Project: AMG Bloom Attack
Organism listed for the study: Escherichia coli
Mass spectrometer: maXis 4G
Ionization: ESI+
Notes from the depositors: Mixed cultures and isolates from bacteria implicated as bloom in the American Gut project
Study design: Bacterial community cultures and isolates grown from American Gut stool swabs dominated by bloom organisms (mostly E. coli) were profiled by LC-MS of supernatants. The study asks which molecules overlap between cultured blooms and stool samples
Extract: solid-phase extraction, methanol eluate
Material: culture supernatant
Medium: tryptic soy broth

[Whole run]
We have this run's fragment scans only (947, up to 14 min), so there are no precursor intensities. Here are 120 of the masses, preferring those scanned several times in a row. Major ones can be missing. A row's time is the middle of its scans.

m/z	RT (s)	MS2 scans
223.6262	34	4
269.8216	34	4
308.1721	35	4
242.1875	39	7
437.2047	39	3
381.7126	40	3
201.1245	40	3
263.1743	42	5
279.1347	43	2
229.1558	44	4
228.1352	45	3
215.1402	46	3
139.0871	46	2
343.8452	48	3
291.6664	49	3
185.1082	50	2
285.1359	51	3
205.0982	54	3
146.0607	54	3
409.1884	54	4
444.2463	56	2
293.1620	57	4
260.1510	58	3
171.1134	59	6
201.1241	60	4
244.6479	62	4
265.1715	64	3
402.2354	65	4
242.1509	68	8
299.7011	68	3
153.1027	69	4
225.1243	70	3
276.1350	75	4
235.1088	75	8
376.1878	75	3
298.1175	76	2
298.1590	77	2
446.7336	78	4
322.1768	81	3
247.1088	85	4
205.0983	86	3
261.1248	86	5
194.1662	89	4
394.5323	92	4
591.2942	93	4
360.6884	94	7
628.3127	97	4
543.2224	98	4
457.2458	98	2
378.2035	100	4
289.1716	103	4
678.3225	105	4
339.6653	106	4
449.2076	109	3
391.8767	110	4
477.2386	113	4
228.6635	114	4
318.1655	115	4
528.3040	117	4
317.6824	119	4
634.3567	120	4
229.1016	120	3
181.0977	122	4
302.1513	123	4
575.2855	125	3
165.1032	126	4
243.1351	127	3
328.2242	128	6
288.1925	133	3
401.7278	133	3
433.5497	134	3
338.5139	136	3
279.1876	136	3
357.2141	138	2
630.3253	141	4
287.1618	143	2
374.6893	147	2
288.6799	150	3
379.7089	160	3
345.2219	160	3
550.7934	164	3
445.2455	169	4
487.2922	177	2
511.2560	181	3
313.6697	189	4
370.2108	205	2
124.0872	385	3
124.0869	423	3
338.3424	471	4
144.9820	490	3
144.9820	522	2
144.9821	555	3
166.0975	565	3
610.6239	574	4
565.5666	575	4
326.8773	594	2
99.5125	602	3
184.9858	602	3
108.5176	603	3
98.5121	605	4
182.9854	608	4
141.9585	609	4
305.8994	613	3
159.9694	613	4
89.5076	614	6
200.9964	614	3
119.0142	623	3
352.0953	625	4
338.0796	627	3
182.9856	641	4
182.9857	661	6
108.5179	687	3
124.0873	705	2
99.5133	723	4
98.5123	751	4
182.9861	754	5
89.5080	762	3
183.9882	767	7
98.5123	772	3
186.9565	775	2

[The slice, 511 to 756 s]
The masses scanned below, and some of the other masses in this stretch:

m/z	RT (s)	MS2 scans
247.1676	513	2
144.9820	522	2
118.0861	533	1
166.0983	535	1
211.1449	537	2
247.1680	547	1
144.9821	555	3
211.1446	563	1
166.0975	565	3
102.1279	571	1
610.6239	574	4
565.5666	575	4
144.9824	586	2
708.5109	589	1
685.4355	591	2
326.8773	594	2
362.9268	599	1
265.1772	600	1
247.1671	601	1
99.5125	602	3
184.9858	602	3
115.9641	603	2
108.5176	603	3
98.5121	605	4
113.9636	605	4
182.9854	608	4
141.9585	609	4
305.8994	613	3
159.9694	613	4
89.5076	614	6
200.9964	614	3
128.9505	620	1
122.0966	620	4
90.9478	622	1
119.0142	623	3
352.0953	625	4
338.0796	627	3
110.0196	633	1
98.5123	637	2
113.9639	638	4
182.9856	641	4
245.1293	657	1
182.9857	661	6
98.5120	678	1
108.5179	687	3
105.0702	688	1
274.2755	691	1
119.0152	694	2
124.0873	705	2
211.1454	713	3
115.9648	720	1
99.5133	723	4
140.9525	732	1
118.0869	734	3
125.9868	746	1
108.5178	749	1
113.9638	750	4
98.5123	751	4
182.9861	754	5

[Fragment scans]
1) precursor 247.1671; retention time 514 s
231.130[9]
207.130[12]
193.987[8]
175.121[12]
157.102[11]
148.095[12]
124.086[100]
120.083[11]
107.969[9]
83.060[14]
The ion is C12H19N6+. This scan alone may not settle the call.
Peak formulas, by exact mass:
  124.086: C6H10N3+ (loss of C6H9N3)
  83.060: C4H7N2+ (loss of C8H12N4)

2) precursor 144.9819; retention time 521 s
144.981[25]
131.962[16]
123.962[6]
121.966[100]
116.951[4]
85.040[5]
Reads as inorganic or metal-containing ion.

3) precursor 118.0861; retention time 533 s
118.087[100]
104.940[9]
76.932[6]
Ion formula probably C5H12NO2+.

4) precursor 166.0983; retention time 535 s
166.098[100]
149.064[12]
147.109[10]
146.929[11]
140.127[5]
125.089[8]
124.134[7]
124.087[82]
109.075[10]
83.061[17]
Likely formula C8H11N3O ([M+H]+, ion C8H12N3O+). This scan alone may not settle the call.
Peak formulas, by exact mass:
  166.098: C8H12N3O+ (precursor)
  124.087: C6H10N3+ (loss of C2H2O)
  109.075: C6H9N2+ (loss of C2H3NO)
  83.061: C4H7N2+ (loss of C4H5NO)

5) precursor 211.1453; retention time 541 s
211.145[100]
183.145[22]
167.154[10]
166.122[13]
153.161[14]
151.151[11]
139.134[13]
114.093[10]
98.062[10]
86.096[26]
Ion formula probably C11H19N2O2+.

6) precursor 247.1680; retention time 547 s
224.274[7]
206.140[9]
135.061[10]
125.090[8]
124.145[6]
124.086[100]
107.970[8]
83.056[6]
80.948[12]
The ion is C12H19N6+. This scan alone may not settle the call.
Peak formulas, by exact mass:
  206.140: C10H16N5+ (loss of C2H3N)
  124.086: C6H10N3+ (loss of C6H9N3)

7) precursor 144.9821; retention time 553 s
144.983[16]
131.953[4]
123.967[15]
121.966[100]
Reads as inorganic or metal-containing ion.

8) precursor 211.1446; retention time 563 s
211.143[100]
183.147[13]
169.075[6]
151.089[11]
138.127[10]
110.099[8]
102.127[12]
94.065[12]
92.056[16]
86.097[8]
Ion formula probably C11H19N2O2+.
Peak formulas, by exact mass:
  211.143: C11H19N2O2+ (precursor)
  183.147: C10H19N2O+ (loss of CO)
  138.127: C9H16N+ (loss of C2H3NO2)
  102.127: C6H16N+ (loss of C5H3NO2)
  94.065: C6H8N+ (loss of C5H11NO2)
  86.097: C5H12N+ (loss of C6H7NO2)
Ranked candidates for C11H18N2O2 [M+H]+:
  Cyclo(proline-leucine), CC(C)CC1NC(=O)C2CCCN2C1=O 26%
  not listed 74%

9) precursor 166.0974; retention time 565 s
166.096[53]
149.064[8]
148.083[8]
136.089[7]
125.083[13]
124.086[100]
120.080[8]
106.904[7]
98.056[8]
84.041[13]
Likely formula C8H11N3O ([M+H]+, ion C8H12N3O+). This scan alone may not settle the call.
Peak formulas, by exact mass:
  166.096: C8H12N3O+ (precursor)
  124.086: C6H10N3+ (loss of C2H2O)

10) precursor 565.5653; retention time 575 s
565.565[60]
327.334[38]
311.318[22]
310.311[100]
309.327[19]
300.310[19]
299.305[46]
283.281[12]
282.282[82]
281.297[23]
Likely N-[2-(hexadecanoylamino)ethyl]octadecanamide, CCCCCCCCCCCCCCCCCC(=O)NCCNC(=O)CCCCCCCCCCCCCCC or a close isomer (C36H72N2O2, [M+H]+).
Peak formulas, by exact mass:
  565.565: C36H73N2O2+ (precursor)
  327.334: C20H43N2O+
  310.311: C20H40NO+
  309.327: C20H41N2+
  299.305: C18H39N2O+
  281.297: C18H37N2+

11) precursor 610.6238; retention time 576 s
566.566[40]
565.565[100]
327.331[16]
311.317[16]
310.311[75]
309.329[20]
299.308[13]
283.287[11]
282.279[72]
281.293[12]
Ion formula probably C38H80N3O2+. This ion alone may not settle the call.
Peak formulas, by exact mass:
  565.565: C36H73N2O2+ (loss of C2H7N)
  310.311: C20H40NO+
  309.329: C20H41N2+
  282.279: C18H36NO+
  281.293: C18H37N2+

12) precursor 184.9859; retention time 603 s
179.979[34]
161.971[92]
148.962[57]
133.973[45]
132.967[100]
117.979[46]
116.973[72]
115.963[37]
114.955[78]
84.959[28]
Reads as inorganic or metal-containing ion.

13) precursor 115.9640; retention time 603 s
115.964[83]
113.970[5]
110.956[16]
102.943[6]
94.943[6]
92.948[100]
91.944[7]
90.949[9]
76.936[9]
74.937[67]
Reads as inorganic or metal-containing ion.

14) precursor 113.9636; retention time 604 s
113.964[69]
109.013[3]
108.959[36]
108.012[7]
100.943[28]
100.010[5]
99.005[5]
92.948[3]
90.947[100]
Reads as inorganic or metal-containing ion.

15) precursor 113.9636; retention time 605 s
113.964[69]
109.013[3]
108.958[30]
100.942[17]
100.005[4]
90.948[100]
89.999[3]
Reads as inorganic or metal-containing ion.

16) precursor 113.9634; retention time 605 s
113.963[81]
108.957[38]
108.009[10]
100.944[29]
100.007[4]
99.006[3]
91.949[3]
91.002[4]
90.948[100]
Reads as inorganic or metal-containing ion.

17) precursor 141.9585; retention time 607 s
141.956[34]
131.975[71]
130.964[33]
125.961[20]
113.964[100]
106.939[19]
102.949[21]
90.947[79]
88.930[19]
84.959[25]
Reads as inorganic or metal-containing ion.

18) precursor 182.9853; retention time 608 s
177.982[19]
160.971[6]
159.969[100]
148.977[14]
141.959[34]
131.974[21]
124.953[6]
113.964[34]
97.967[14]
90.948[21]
Reads as inorganic or metal-containing ion.

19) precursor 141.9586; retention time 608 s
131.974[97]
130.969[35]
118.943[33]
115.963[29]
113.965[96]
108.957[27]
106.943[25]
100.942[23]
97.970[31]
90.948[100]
Reads as inorganic or metal-containing ion.

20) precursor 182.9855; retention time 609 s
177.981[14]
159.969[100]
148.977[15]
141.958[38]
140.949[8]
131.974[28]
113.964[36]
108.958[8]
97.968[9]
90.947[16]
Reads as inorganic or metal-containing ion.

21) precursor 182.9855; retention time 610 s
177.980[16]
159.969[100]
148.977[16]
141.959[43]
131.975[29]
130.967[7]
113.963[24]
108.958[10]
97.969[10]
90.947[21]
Reads as inorganic or metal-containing ion. This scan alone may not settle the call.

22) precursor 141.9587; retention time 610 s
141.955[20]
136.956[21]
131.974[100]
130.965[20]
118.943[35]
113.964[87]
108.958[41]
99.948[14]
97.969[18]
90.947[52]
Reads as inorganic or metal-containing ion.

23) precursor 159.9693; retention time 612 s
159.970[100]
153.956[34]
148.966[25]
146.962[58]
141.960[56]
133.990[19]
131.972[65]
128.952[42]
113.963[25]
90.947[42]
Reads as inorganic or metal-containing ion.

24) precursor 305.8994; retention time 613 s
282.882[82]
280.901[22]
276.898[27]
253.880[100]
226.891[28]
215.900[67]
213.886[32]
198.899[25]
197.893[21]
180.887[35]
Reads as inorganic or metal-containing ion. This scan alone may not settle the call.

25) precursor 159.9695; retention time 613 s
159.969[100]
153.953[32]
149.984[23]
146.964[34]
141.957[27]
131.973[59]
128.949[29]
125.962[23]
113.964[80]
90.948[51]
Reads as inorganic or metal-containing ion. This scan alone may not settle the call.

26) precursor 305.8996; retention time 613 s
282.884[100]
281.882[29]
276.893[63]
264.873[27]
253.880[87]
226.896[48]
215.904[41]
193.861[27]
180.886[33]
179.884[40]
Reads as inorganic or metal-containing ion.

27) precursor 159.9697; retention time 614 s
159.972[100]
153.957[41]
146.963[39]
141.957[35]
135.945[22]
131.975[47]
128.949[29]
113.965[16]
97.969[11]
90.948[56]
Reads as inorganic or metal-containing ion.

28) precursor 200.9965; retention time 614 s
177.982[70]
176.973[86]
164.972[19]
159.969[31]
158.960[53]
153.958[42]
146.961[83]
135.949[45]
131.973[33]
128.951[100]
Reads as inorganic or metal-containing ion.

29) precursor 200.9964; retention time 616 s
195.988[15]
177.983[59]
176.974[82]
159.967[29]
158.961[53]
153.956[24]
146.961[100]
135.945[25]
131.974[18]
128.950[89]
Reads as inorganic or metal-containing ion.

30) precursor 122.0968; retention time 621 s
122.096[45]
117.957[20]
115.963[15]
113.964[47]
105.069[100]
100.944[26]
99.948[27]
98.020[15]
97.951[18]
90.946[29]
The ion is C8H12N+. Some main peaks are unassigned, so the spectrum may be mixed.

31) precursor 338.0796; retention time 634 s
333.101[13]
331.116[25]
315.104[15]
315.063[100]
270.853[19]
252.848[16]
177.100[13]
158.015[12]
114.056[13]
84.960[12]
Losses from the precursor: C6H12O6 to 158.015. Low-mass fragments fit 114.056 C5H8NO2+. No formula scored well. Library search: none.

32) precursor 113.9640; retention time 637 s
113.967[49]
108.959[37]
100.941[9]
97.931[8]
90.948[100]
Likely iron adduct ion: FeC2H4NO+.

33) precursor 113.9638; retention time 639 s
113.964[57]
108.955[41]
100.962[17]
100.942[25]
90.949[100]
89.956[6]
Likely iron adduct ion: FeC2H4NO+.

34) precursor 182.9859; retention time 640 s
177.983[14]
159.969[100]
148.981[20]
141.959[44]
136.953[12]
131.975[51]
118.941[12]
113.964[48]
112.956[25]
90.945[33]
Reads as inorganic or metal-containing ion. This scan alone may not settle the call.

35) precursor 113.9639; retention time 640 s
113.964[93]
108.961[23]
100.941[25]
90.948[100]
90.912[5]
Likely iron adduct ion: FeC2H4NO+.

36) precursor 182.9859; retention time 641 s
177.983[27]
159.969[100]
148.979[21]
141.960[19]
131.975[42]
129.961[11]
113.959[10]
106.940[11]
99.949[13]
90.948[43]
Reads as inorganic or metal-containing ion.

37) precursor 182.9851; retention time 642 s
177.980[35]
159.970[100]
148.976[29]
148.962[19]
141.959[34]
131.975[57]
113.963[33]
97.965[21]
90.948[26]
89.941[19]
Reads as inorganic or metal-containing ion. This scan alone may not settle the call.

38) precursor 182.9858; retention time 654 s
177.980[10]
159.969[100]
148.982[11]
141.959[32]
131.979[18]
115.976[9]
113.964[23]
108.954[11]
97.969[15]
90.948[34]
Reads as inorganic or metal-containing ion.

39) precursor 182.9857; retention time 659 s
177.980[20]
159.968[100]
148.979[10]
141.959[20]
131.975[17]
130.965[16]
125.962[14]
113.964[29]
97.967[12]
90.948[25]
Reads as inorganic or metal-containing ion.

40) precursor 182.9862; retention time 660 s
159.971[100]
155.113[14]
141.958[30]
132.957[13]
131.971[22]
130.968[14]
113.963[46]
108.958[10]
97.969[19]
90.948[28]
Reads as inorganic or metal-containing ion.

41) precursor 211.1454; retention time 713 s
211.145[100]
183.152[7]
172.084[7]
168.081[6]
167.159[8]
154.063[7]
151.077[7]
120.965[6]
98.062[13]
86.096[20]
Ion formula probably C11H19N2O2+.

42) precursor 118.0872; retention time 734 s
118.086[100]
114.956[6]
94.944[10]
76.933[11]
The ion is C5H12NO2+. This scan alone may not settle the call.

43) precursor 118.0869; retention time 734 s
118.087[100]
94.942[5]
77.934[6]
Ion formula probably C5H12NO2+.

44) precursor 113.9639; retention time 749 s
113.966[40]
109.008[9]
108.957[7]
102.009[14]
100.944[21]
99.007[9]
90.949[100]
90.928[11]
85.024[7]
Reads as inorganic or metal-containing ion.

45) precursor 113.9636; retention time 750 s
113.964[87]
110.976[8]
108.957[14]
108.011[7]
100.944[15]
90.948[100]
Likely iron adduct ion: FeC2H4NO+.

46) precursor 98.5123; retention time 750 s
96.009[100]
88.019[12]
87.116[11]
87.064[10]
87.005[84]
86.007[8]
No formula scored well. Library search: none.

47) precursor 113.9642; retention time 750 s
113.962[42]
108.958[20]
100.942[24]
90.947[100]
Likely iron adduct ion: FeC2H4NO+.

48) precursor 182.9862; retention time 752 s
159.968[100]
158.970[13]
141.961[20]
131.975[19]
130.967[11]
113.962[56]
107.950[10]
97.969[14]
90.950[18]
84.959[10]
Reads as inorganic or metal-containing ion. This scan alone may not settle the call.

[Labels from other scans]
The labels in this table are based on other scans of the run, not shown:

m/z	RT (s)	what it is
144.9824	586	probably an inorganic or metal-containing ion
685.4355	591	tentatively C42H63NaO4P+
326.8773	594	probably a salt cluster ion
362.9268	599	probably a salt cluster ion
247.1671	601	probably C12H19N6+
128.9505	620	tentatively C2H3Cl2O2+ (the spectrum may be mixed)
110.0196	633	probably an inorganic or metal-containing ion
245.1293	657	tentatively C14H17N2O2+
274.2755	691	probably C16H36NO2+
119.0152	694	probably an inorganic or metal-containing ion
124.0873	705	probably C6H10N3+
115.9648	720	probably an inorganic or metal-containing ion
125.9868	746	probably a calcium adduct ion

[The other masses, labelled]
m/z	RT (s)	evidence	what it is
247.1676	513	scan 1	probably C12H19N6+
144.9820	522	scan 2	probably an inorganic or metal-containing ion
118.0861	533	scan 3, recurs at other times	tentatively C5H12NO2+ (perhaps background, or a peak's tail)
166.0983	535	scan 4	probably C8H11N3O [M+H]+
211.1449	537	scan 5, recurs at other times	tentatively C11H19N2O2+ (perhaps background, or a peak's tail)
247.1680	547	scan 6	probably C12H19N6+
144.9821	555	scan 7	probably an inorganic or metal-containing ion
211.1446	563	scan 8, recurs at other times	tentatively C11H19N2O2+ (perhaps background, or a peak's tail)
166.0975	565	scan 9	probably C8H11N3O [M+H]+
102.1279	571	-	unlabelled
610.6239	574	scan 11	tentatively C38H80N3O2+
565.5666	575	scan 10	likely N-[2-(hexadecanoylamino)ethyl]octadecanamide or an isomer, C36H72N2O2 [M+H]+, usually a lab contaminant
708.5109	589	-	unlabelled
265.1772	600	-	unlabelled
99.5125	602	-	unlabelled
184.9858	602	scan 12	probably an inorganic or metal-containing ion
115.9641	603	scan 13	probably an inorganic or metal-containing ion
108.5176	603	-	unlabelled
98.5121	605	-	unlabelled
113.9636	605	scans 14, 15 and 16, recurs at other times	probably an inorganic or metal-containing ion (perhaps background, or a peak's tail)
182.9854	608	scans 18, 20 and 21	probably an inorganic or metal-containing ion
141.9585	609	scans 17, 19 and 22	probably an inorganic or metal-containing ion
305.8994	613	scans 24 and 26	probably an inorganic or metal-containing ion
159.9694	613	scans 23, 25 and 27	probably an inorganic or metal-containing ion
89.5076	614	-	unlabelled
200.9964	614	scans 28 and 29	probably an inorganic or metal-containing ion
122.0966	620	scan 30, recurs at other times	probably C8H12N+ (the spectrum may be mixed) (perhaps background, or a peak's tail)
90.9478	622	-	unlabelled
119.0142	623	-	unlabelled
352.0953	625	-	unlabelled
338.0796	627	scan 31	unlabelled
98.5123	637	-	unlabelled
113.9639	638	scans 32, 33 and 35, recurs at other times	probably an iron adduct ion (perhaps background, or a peak's tail)
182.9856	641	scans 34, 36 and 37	probably an inorganic or metal-containing ion
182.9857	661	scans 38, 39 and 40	probably an inorganic or metal-containing ion
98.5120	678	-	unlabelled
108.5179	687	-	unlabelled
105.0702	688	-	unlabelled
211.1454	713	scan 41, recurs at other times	tentatively C11H19N2O2+ (perhaps background, or a peak's tail)
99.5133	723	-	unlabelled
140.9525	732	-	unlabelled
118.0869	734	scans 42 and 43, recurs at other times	probably C5H12NO2+ (perhaps background, or a peak's tail)
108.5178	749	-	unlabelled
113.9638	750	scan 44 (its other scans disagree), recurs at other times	probably an inorganic or metal-containing ion (perhaps background, or a peak's tail)
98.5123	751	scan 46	unlabelled
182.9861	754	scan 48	probably an inorganic or metal-containing ion